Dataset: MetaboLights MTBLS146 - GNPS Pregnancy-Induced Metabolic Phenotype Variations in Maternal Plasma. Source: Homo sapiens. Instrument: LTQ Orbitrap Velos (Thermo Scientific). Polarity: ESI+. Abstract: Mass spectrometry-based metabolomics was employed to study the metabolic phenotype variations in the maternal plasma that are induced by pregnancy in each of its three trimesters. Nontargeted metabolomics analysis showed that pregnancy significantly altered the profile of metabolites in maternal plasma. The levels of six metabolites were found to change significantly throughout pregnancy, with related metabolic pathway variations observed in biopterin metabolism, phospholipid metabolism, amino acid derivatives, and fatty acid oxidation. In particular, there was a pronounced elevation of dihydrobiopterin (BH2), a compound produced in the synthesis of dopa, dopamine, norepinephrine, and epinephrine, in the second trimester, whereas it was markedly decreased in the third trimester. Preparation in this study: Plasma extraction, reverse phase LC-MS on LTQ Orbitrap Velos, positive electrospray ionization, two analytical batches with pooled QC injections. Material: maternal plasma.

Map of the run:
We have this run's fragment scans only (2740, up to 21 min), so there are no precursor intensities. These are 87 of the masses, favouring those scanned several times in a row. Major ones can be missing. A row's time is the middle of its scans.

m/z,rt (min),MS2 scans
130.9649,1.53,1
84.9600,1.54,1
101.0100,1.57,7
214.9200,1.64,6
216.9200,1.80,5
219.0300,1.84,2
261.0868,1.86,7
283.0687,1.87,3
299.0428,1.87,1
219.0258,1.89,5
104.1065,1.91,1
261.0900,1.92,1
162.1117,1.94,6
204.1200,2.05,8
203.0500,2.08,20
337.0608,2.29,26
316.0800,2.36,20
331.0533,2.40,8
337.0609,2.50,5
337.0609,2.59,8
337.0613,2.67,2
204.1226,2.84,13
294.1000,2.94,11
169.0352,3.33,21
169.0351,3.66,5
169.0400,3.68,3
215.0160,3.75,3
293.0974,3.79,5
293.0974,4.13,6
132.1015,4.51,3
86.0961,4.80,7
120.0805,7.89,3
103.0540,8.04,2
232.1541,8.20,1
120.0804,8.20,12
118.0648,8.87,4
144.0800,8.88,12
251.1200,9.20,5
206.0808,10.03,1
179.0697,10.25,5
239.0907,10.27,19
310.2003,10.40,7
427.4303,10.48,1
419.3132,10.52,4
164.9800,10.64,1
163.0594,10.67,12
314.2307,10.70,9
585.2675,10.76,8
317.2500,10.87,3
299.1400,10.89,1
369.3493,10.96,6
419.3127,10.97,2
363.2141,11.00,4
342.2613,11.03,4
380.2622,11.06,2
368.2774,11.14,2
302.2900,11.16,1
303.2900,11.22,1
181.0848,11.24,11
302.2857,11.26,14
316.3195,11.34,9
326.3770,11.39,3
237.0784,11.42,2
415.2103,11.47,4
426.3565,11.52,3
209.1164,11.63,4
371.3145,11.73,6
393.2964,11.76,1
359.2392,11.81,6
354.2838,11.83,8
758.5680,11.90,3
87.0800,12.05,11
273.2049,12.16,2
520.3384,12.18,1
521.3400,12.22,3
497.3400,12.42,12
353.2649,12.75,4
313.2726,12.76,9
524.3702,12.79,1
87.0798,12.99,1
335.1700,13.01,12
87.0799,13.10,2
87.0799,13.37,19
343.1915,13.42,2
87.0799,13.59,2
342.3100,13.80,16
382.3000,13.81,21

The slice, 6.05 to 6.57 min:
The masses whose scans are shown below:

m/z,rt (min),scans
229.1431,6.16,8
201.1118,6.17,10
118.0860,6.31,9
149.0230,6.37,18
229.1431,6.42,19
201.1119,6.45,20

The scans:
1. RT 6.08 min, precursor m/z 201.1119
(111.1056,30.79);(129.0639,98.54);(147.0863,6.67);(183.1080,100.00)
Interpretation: Tentative composition C10H17O4+. This scan alone may not settle the call. Much of the strong signal is not assigned to this ion.

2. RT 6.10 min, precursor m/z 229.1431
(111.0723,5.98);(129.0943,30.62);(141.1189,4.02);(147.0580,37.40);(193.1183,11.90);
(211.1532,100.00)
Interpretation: Tentative composition C12H21O4+. This scan alone may not settle the call. Much of the strong signal is not assigned to this ion.

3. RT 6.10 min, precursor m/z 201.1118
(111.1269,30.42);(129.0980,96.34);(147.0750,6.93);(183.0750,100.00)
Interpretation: Tentative composition C10H17O4+. This scan alone may not settle the call. Much of the strong signal is not assigned to this ion.

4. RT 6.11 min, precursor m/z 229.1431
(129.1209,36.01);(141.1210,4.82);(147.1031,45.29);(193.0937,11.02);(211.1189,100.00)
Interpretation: Tentative composition C12H21O4+. This scan alone may not settle the call. Much of the strong signal is not assigned to this ion.

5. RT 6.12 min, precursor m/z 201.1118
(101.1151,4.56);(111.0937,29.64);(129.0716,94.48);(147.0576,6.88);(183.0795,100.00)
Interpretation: Tentative composition C10H17O4+. This scan alone may not settle the call. Much of the strong signal is not assigned to this ion.

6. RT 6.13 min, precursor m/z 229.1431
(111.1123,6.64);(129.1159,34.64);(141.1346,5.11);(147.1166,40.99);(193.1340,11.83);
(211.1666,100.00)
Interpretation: Tentative composition C12H21O4+. This scan alone may not settle the call. Much of the strong signal is not assigned to this ion.

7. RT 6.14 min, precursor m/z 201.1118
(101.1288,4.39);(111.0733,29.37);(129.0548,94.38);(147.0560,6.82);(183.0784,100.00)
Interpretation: Tentative composition C10H17O4+. This scan alone may not settle the call. Much of the strong signal is not assigned to this ion.

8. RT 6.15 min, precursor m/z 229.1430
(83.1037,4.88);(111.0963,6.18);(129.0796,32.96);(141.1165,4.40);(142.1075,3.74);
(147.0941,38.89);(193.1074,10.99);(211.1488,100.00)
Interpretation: Ion formula C12H21O4+; adduct and structure open. This scan alone may not settle the call. Much of the strong signal is not assigned to this ion.

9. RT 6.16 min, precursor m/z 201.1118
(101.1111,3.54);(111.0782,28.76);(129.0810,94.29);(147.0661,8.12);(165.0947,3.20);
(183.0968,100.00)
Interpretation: Tentative composition C10H17O4+. This scan alone may not settle the call. Much of the strong signal is not assigned to this ion.

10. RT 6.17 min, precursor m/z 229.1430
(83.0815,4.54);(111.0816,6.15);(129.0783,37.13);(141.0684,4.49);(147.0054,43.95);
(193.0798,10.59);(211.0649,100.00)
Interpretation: Ion formula C12H21O4+; adduct and structure open. This scan alone may not settle the call. Much of the strong signal is not assigned to this ion.

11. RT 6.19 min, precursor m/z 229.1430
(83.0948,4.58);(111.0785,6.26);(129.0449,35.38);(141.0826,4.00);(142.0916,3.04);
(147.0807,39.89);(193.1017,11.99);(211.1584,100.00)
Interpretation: Tentative composition C12H21O4+. This scan alone may not settle the call. Much of the strong signal is not assigned to this ion.

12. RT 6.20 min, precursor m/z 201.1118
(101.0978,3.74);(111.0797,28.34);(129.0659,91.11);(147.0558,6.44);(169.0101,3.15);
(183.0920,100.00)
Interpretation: Tentative composition C10H17O4+. This scan alone may not settle the call. Much of the strong signal is not assigned to this ion.

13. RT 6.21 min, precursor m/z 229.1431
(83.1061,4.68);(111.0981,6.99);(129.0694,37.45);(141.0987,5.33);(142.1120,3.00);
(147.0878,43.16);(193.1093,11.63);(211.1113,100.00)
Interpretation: Tentative composition C12H21O4+. This scan alone may not settle the call. Much of the strong signal is not assigned to this ion.

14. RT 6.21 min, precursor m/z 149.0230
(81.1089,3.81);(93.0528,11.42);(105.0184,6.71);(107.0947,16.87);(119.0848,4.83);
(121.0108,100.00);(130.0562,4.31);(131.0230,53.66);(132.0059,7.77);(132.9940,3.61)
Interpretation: Tentative composition C8H5O3+. This scan alone may not settle the call. Much of the strong signal is not assigned to this ion.

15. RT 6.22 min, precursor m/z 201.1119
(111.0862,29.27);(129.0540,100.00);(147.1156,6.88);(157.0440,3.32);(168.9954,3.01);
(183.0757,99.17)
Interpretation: Tentative composition C10H17O4+. This scan alone may not settle the call. Much of the strong signal is not assigned to this ion.

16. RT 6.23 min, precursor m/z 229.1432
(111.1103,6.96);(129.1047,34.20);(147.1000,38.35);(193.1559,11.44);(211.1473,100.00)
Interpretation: Tentative composition C12H21O4+. This scan alone may not settle the call. Much of the strong signal is not assigned to this ion.

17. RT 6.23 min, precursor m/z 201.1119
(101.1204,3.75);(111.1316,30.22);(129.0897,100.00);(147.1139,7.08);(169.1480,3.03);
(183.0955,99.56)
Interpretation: Tentative composition C10H17O4+. This scan alone may not settle the call. Much of the strong signal is not assigned to this ion.

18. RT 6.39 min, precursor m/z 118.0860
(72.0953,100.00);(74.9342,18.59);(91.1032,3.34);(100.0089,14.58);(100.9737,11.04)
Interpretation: Tentative composition C5H12NO2+. Much of the strong signal is not assigned to this ion.

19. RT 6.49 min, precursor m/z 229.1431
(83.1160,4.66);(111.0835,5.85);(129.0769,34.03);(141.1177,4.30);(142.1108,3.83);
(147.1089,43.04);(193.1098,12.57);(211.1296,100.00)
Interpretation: Tentative composition C12H21O4+. This scan alone may not settle the call.

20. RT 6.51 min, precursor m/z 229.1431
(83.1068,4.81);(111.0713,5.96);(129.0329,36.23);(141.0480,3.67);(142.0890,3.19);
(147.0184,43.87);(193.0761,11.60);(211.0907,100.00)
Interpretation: Tentative composition C12H21O4+. This scan alone may not settle the call. Much of the strong signal is not assigned to this ion.

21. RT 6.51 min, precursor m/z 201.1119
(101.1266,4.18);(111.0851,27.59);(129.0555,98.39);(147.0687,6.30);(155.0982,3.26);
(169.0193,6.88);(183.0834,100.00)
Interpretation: Tentative composition C10H17O4+. This scan alone may not settle the call. Much of the strong signal is not assigned to this ion.

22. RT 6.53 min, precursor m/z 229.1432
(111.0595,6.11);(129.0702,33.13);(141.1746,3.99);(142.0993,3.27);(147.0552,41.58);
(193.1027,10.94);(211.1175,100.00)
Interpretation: Ion formula C12H21O4+; adduct and structure open. This scan alone may not settle the call. Much of the strong signal is not assigned to this ion.

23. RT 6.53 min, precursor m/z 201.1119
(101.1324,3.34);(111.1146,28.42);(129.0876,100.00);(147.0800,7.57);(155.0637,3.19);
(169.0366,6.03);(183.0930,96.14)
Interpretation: Tentative composition C10H17O4+. This scan alone may not settle the call. Much of the strong signal is not assigned to this ion.

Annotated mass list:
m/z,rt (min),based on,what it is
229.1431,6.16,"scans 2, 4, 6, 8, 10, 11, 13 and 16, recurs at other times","tentatively C12H21O4+ (the spectrum may be mixed) (perhaps background, or a peak's tail)"
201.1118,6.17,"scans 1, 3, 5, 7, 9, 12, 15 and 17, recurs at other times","tentatively C10H17O4+ (the spectrum may be mixed) (perhaps background, or a peak's tail)"
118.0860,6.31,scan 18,tentatively C5H12NO2+ (the spectrum may be mixed)
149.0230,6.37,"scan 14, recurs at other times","tentatively C8H5O3+ (the spectrum may be mixed) (perhaps background, or a peak's tail)"
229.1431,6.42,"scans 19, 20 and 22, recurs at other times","tentatively C12H21O4+ (perhaps background, or a peak's tail)"
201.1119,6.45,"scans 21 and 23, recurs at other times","tentatively C10H17O4+ (the spectrum may be mixed) (perhaps background, or a peak's tail)"